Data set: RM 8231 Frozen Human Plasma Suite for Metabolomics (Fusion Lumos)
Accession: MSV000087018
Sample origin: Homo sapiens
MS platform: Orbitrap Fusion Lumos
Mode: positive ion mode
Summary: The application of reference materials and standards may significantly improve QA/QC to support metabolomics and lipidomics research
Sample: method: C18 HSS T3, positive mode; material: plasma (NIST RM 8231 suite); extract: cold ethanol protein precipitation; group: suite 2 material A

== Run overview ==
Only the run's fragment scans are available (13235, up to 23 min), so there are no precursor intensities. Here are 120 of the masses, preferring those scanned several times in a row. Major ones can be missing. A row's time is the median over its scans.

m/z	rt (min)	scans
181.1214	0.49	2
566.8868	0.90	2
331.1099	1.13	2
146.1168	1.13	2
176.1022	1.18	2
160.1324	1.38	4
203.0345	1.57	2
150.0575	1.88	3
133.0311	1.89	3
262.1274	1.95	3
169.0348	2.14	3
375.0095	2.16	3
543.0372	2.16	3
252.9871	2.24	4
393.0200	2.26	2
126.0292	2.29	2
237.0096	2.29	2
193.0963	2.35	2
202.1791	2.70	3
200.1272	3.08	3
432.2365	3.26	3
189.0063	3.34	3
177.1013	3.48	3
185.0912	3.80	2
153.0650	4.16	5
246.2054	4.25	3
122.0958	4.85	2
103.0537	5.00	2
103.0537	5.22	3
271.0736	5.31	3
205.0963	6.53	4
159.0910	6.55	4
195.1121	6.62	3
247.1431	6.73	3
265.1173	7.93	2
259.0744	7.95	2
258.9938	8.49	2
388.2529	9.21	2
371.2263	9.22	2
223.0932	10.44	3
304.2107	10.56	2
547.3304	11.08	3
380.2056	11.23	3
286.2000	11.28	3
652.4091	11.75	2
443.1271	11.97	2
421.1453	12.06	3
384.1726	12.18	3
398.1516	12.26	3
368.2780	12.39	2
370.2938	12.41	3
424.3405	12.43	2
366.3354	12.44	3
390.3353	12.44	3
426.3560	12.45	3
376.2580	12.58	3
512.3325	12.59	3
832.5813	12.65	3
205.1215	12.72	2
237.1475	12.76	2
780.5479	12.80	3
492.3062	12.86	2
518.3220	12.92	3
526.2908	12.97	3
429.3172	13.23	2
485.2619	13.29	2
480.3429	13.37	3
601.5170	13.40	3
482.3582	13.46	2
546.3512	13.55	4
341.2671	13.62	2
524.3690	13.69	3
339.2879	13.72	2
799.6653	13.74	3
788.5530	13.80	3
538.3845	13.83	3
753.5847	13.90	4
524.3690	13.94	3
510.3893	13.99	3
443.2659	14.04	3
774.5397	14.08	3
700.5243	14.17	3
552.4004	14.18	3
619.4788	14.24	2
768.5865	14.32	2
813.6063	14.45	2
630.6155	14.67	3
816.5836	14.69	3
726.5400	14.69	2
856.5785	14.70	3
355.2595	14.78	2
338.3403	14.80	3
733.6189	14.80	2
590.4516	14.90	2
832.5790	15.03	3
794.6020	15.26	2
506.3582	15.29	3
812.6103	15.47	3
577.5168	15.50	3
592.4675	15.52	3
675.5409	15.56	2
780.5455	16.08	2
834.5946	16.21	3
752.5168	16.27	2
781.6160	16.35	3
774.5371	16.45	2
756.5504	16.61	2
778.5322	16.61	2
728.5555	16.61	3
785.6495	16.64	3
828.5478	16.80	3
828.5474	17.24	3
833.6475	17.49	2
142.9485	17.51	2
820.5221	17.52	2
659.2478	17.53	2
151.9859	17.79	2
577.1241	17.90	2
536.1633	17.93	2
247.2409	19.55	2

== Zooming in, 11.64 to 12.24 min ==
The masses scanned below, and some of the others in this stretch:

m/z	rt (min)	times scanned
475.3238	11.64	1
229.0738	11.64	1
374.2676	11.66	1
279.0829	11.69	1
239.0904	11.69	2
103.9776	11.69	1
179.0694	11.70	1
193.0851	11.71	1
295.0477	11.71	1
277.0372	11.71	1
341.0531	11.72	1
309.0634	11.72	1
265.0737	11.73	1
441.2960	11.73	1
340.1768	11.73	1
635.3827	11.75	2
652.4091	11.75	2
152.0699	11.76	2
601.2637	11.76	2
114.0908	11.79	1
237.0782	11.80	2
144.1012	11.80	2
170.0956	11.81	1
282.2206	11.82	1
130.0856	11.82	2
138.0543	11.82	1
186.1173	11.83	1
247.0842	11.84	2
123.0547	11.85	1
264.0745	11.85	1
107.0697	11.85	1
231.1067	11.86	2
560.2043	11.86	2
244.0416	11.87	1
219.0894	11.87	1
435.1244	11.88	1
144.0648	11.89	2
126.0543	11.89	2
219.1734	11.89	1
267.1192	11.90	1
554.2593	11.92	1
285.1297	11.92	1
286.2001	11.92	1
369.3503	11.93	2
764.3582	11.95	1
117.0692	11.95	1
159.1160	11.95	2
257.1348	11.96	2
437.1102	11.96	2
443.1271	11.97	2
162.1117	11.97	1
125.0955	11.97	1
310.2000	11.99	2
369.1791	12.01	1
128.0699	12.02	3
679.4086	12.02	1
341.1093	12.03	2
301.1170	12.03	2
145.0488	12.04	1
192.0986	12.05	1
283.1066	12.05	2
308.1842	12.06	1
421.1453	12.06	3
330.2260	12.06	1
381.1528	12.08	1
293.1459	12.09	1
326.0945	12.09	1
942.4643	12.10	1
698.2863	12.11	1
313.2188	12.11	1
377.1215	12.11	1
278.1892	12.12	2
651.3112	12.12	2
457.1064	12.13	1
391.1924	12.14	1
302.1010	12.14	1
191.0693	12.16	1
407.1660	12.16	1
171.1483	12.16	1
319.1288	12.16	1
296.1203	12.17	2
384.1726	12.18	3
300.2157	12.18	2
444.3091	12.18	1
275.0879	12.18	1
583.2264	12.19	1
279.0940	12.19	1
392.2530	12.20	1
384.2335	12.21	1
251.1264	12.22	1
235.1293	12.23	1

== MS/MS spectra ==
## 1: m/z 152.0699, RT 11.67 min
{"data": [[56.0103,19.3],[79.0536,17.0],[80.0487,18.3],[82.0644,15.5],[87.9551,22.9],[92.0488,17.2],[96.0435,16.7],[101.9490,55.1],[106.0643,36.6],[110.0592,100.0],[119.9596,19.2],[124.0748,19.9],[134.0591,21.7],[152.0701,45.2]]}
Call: Fragment formulas: 134.0591 C8H8NO+, 124.0748 C7H10NO+, 110.0592 C6H8NO+, 106.0643 C7H8N+. C8H10NO2+; most likely C8H9NO2 as [M+H]+. No structure assigned. (p = 0.71).
Ranked candidates for C8H9NO2 [M+H]+: Acetaminophen, CC(=O)Nc1ccc(O)cc1 (0.35) | something else (0.65)

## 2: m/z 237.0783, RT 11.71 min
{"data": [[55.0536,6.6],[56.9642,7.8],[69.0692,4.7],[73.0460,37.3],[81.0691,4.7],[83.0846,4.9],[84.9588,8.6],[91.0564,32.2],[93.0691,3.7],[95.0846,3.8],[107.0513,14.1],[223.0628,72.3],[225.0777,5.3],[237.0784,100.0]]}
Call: Likely siloxane background ion. (p = 0.95)

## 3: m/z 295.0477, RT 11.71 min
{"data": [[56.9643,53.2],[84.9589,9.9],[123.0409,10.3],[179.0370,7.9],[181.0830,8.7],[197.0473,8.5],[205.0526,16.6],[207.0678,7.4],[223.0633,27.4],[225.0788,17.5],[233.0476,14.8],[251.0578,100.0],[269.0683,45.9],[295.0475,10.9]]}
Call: Losses from the precursor: CO2 to 251.0578.

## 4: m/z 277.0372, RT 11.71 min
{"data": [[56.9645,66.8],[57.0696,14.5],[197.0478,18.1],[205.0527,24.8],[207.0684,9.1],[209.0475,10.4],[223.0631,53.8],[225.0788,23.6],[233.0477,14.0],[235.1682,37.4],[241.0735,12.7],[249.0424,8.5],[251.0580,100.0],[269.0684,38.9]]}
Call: Probably not a sample metabolite as such: calcium adduct ion, CaC12H13O5+. (p = 0.62)

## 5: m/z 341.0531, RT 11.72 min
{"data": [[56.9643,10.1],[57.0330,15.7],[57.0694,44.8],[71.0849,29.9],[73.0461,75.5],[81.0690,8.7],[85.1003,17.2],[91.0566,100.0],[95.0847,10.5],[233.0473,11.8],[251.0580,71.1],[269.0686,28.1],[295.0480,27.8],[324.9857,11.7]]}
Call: Losses from the precursor: CH2O2 to 295.0480. Low-mass fragments fit 95.0847 C7H11+, 85.1003 C6H13+, 71.0849 C5H11+, 57.0694 C4H9+, 57.0330 C3H5O+.

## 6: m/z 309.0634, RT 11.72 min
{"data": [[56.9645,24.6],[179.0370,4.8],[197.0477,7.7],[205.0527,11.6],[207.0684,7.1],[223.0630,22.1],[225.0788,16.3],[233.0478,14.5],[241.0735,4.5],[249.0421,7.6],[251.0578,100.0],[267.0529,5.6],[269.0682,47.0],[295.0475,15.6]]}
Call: Likely metal adduct ion. (p = 0.88)

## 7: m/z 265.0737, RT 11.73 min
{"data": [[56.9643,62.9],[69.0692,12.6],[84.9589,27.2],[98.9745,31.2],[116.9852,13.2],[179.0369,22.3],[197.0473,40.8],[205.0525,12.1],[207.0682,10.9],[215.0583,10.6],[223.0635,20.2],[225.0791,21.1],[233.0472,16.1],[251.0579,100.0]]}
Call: Probably not a sample metabolite as such: calcium adduct ion, CaC12H17O4+. (p = 0.55)

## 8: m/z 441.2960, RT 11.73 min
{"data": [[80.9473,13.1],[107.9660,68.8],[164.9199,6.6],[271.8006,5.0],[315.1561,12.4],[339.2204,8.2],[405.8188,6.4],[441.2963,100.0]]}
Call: Ion formula probably C26H42NaO4+.

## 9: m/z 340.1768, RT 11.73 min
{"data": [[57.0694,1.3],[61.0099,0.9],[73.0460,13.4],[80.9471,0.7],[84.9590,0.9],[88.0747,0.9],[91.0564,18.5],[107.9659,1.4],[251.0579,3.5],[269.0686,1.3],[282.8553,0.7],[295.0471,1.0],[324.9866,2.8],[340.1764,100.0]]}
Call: Likely metal adduct ion. (p = 0.83)

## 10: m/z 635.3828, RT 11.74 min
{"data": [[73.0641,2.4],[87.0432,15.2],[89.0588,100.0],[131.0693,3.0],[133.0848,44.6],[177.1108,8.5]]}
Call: Assigned ions: 133.0848 C6H13O3+, 89.0588 C4H9O2+, 87.0432 C4H7O2+. [M+H]+ of C28H58O15, probably HO-PEG14-OH, OCCOCCOCCOCCOCCOCCOCCOCCOCCOCCOCCOCCOCCOCCO. (p = 0.83). Class: Organooxygen compounds.
Ranked candidates for C28H58O15 [M+H]+: HO-PEG14-OH, OCCOCCOCCOCCOCCOCCOCCOCCOCCOCCOCCOCCOCCOCCO (0.83) | something else (0.17)

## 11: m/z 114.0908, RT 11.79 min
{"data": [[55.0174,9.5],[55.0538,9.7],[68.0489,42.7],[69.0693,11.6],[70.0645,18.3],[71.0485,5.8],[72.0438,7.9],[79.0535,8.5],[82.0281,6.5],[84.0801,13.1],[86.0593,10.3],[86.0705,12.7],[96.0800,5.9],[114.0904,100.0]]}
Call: Composition C6H12NO+; not identified further. (p = 1.00)

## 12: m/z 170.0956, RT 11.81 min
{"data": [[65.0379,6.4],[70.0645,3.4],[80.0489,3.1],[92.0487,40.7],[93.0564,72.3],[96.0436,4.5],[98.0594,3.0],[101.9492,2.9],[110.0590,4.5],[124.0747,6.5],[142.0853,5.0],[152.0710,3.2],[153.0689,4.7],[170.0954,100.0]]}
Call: Peaks explained: 153.0689 C12H9+, 92.0487 C6H6N+, 80.0489 C5H6N+, 70.0645 C4H8N+, 65.0379 C5H5+. Composition C12H12N+; not identified further. (p = 1.00) Class: Benzene and substituted derivatives.

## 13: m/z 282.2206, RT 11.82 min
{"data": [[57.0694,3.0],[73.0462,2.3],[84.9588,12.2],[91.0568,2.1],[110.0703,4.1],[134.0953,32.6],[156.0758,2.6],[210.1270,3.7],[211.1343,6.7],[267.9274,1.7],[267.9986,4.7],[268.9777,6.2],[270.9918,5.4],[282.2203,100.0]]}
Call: Composition C20H28N+; not identified further. (p = 0.98). Class: Benzene and substituted derivatives.
Ranked candidates for C20H27N [M+H]+: N-phenyl-4-(2,4,4-trimethylpentan-2-yl)aniline, CC(C)(C)CC(C)(C)c1ccc(Nc2ccccc2)cc1 (0.15) | DBDPA, CC(C)(C)c1ccc(Nc2ccc(C(C)(C)C)cc2)cc1 (0.04) | something else (0.81)

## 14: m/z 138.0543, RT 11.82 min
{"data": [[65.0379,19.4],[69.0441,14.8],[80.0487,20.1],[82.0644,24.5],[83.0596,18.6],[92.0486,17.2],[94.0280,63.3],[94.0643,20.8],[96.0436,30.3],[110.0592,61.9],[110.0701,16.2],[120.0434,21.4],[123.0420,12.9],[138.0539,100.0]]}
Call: Composition C7H8NO2+; not identified further. (p = 0.99)

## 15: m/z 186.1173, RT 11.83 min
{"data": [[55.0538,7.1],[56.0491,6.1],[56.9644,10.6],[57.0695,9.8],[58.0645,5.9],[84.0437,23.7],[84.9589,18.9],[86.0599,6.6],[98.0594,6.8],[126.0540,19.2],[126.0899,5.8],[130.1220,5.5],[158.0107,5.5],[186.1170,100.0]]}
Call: No confident match or formula.

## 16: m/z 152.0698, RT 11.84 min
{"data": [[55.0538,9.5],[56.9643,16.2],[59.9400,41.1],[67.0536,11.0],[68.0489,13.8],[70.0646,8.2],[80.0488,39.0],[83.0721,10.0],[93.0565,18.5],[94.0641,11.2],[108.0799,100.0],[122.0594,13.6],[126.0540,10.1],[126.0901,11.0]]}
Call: Composition C8H10NO2+; not identified further. (p = 0.98)

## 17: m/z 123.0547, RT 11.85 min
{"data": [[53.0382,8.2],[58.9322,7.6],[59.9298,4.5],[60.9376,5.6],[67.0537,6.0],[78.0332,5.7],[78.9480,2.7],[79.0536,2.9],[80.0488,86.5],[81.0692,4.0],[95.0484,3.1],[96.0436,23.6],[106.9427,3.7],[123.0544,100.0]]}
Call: Formula C6H6N2O, ion [M+H]+. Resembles Nicotinamide (NC(=O)c1cccnc1) but not peak for peak; possibly an isomer. Could also be Isonicotinamide (NC(=O)c1ccncc1). Compound class: Organoheterocyclic compounds / Pyridines and derivatives.

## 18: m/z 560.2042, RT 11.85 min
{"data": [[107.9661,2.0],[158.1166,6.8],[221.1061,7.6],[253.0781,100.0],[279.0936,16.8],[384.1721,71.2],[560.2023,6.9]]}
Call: Assigned ions: 384.1721 C21H26N3O2S+, 279.0936 C17H15N2S+, 253.0781 C15H13N2S+, 221.1061 C15H13N2+. C27H34N3O8S+; most likely C27H33N3O8S as [M+H]+. No structure assigned. (p = 0.99). Class: Benzothiazepines.
Ranked candidates for C27H33N3O8S [M+H]+: O=C(O)C1OC(OCCOCCN2CCN(C3=Nc4ccccc4Sc4ccccc43)CC2)C(O)C(O)C1O (in silico) (0.22) | O=COC1OC(OCCOCCN2CCN(C3=Nc4ccccc4Sc4ccccc43)CC2)C(O)C(O)C1O (0.03) | something else (0.75)

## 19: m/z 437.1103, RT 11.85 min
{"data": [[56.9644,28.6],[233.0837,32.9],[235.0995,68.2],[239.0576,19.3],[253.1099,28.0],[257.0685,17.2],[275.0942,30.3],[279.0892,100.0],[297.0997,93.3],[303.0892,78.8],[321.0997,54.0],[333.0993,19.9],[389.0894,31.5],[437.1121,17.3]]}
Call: Likely metal adduct ion. (p = 0.60)

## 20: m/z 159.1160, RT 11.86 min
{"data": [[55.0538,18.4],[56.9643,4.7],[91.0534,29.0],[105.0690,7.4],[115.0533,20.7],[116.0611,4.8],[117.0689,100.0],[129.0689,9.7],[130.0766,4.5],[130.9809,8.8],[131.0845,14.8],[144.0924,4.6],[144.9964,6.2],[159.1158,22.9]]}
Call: Assigned ions: 117.0689 C9H9+, 115.0533 C9H7+, 91.0534 C7H7+, 55.0538 C4H7+. Composition C12H15+; not identified further. (p = 0.99)

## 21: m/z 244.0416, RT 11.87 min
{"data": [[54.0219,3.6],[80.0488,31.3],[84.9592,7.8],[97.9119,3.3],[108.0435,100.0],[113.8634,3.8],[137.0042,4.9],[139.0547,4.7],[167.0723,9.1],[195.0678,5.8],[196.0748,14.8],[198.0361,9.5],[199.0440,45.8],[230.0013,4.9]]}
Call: C13H10NO2S+; most likely C13H9NO2S as [M+H]+. No structure assigned. (p = 0.72)

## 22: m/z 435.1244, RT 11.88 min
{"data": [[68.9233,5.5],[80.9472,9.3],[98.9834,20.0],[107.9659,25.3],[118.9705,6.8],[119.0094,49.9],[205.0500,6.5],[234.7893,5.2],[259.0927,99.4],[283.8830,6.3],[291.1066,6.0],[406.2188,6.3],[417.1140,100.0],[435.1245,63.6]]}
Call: Composition C19H24NaO10+; not identified further. (p = 0.95) Class: Organooxygen compounds.

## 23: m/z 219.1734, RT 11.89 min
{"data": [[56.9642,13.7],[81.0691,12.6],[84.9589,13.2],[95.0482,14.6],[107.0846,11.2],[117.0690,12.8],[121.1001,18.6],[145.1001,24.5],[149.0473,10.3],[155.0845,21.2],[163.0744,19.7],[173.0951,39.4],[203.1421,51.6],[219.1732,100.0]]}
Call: Composition C15H23O+; not identified further. (p = 1.00)

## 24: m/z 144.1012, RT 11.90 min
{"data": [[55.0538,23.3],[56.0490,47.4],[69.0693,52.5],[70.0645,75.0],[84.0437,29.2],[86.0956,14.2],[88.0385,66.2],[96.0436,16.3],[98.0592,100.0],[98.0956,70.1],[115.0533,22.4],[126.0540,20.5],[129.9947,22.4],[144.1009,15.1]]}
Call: Fragments: 98.0956 C6H12N+, 98.0592 C5H8NO+, 70.0645 C4H8N+. Composition C7H14NO2+; not identified further. (p = 0.99)

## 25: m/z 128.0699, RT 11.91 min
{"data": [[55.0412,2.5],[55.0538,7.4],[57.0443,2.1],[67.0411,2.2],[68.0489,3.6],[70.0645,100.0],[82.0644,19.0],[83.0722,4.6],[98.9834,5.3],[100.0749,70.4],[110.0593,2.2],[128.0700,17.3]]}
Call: Composition C6H10NO2+; not identified further. (p = 0.99)

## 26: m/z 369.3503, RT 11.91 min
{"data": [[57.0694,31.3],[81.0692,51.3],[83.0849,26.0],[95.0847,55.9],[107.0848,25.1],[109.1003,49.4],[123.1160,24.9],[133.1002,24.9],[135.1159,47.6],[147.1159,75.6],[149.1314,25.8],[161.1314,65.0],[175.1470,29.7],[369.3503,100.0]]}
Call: Composition C27H45+; not identified further. (p = 1.00) Class: Steroids and steroid derivatives.

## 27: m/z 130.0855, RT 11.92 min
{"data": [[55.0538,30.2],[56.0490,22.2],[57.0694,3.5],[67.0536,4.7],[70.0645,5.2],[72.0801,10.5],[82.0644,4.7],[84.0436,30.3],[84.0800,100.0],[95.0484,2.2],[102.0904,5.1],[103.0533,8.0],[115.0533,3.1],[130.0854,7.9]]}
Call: Composition C6H12NO2+; not identified further. (p = 1.00)

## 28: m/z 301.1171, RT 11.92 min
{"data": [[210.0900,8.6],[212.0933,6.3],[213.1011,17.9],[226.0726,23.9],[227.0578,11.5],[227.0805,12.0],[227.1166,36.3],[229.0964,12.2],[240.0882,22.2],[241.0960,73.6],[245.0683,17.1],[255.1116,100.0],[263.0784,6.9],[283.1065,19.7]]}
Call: C16H17N2O4+; most likely C16H16N2O4 as [M+H]+. No structure assigned. (p = 0.87)

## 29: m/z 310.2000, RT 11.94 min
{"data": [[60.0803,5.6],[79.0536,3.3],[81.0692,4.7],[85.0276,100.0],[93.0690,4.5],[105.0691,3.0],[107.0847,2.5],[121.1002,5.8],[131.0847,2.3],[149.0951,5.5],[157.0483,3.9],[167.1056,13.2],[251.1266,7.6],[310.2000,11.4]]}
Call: Lipid: CAR 10:3 (C17H27NO4, [M+H]+).

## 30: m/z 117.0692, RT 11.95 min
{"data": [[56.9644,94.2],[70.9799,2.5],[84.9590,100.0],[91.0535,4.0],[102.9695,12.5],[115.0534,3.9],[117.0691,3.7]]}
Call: Ion formula probably C9H9+. This spectrum alone may not be enough to confirm it. Some main peaks are unassigned, so the spectrum may be mixed.

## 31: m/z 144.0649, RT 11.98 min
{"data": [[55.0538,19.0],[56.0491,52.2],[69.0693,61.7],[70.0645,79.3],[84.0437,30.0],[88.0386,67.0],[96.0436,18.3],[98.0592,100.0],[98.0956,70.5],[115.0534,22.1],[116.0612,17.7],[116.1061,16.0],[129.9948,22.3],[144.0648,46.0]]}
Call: Composition C6H10NO3+; not identified further. (p = 0.98)

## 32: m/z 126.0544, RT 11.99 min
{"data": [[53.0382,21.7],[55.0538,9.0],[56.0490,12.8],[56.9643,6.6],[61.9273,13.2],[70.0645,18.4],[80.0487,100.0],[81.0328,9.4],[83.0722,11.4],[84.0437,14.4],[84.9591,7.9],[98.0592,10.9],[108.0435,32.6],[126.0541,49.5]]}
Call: Peaks explained: 108.0435 C6H6NO+, 80.0487 C5H6N+, 70.0645 C4H8N+, 53.0382 C4H5+. Composition C6H8NO2+; not identified further. (p = 1.00)

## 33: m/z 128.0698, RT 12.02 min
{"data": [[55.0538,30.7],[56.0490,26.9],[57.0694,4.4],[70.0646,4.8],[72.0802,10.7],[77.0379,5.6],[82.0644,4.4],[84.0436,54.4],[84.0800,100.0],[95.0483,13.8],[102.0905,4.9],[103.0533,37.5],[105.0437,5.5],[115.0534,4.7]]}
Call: Composition C6H10NO2+; not identified further. (p = 0.99)

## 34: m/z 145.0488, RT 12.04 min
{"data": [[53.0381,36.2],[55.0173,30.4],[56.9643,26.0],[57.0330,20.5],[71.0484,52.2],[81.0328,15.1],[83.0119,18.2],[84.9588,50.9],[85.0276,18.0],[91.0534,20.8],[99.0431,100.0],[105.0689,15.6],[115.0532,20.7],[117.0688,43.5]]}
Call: Composition C6H9O4+; not identified further. (p = 0.99)

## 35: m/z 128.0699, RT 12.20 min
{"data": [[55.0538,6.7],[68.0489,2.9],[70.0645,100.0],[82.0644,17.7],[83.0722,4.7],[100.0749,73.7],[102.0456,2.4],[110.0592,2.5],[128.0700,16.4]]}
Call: Composition C6H10NO2+; not identified further. (p = 0.99).
Ranked candidates for C6H9NO2 [M+H]+: 5,6,7,7a-tetrahydro-3H-pyrrolo[1,2-c][1,3]oxazol-1-one, O=C1OCN2CCCC12 (0.21) | something else (0.79)

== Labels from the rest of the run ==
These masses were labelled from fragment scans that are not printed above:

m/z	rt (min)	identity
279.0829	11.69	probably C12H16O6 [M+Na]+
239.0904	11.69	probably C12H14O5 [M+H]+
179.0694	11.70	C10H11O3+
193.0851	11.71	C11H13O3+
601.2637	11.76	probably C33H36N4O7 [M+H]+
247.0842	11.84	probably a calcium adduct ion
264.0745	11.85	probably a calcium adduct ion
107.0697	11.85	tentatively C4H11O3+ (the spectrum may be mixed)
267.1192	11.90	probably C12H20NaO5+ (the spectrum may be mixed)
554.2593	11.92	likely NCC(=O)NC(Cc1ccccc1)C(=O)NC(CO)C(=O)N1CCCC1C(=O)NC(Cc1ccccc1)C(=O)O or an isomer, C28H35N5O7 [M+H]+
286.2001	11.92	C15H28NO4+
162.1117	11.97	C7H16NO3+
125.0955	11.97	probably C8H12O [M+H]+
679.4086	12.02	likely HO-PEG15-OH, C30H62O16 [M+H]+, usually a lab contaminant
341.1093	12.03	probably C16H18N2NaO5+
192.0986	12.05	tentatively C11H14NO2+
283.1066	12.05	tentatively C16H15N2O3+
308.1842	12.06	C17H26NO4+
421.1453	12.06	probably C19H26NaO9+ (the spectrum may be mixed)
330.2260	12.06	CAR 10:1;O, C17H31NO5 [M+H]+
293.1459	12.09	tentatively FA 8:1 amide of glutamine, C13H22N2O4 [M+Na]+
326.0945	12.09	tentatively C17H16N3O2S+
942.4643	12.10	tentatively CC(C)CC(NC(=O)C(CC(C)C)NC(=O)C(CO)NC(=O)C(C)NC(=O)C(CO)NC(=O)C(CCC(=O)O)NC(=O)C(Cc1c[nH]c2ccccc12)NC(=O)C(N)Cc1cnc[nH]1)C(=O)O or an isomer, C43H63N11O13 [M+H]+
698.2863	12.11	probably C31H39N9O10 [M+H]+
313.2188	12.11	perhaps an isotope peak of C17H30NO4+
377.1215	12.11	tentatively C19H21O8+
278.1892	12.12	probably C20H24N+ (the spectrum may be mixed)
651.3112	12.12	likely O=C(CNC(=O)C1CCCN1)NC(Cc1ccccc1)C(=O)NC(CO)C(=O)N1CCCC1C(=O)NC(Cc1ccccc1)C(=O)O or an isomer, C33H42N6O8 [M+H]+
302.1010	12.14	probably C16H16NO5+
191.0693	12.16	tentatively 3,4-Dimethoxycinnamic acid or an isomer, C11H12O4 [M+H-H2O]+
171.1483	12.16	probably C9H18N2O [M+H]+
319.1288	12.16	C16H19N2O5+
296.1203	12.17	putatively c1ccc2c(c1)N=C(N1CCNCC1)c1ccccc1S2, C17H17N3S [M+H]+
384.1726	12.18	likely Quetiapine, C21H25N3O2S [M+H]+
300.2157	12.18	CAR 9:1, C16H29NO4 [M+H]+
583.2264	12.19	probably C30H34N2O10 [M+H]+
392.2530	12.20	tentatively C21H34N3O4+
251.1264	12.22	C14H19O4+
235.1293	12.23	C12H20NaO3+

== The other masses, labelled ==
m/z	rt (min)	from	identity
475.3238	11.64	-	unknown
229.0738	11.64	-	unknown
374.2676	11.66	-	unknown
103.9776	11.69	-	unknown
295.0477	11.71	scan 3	unknown
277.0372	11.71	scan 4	probably a calcium adduct ion
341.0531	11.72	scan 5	unknown
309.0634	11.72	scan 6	probably a metal adduct ion
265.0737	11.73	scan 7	probably a calcium adduct ion
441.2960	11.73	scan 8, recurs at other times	tentatively C26H42NaO4+ (perhaps background, or a peak's tail)
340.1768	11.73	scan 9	probably a metal adduct ion
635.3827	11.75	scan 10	likely HO-PEG14-OH, C28H58O15 [M+H]+, usually a lab contaminant
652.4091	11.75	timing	probably [M+NH4]+ of the molecule that gives 635.3827 (likely HO-PEG14-OH), usually a lab contaminant
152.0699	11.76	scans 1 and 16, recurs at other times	probably C8H9NO2 [M+H]+ (perhaps background, or a peak's tail)
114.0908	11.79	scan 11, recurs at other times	C6H12NO+ (perhaps background, or a peak's tail)
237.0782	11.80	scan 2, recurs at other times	probably a siloxane background ion (perhaps background, or a peak's tail)
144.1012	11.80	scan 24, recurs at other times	C7H14NO2+ (perhaps background, or a peak's tail)
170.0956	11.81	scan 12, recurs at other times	C12H12N+ (perhaps background, or a peak's tail)
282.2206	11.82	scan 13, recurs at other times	C20H28N+ (perhaps background, or a peak's tail)
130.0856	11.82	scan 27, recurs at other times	C6H12NO2+ (perhaps background, or a peak's tail)
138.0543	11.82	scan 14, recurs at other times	C7H8NO2+ (perhaps background, or a peak's tail)
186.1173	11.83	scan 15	unknown
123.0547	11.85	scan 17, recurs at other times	tentatively Nicotinamide or an isomer, C6H6N2O [M+H]+ (perhaps background, or a peak's tail)
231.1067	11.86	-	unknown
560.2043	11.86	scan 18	probably C27H33N3O8S [M+H]+
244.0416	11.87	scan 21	probably C13H9NO2S [M+H]+
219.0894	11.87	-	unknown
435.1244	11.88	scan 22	C19H24NaO10+
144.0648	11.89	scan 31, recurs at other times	C6H10NO3+ (perhaps background, or a peak's tail)
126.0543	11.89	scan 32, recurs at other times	C6H8NO2+ (perhaps background, or a peak's tail)
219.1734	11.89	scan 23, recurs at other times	C15H23O+ (perhaps background, or a peak's tail)
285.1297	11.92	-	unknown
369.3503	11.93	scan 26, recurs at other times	C27H45+ (perhaps background, or a peak's tail)
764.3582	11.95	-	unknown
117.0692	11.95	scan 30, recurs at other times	tentatively C9H9+ (the spectrum may be mixed) (perhaps background, or a peak's tail)
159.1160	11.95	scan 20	C12H15+
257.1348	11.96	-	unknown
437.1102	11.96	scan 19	probably a metal adduct ion
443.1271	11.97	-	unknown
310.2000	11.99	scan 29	CAR 10:3, C17H27NO4 [M+H]+
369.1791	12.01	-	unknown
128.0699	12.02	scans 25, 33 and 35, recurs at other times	C6H10NO2+ (perhaps background, or a peak's tail)
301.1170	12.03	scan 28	probably C16H16N2O4 [M+H]+
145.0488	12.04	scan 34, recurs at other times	C6H9O4+ (perhaps background, or a peak's tail)
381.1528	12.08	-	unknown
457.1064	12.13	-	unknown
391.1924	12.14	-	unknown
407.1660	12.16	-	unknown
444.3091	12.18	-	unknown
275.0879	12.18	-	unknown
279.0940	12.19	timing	probably [M+H-NH3]+ of the molecule that gives 296.1203 (putatively c1ccc2c(c1)N=C(N1CCNCC1)c1ccccc1S2)
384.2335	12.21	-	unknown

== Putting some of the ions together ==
- At 11.75 min, 2 masses probably come from one molecule, likely HO-PEG14-OH (C28H58O15), usually a lab contaminant: 635.3827 [M+H]+ and 652.4091 [M+NH4]+.
- At 12.17 min, 2 masses probably come from one molecule, putatively c1ccc2c(c1)N=C(N1CCNCC1)c1ccccc1S2 (C17H17N3S): 296.1203 [M+H]+ and 279.0940 [M+H-NH3]+.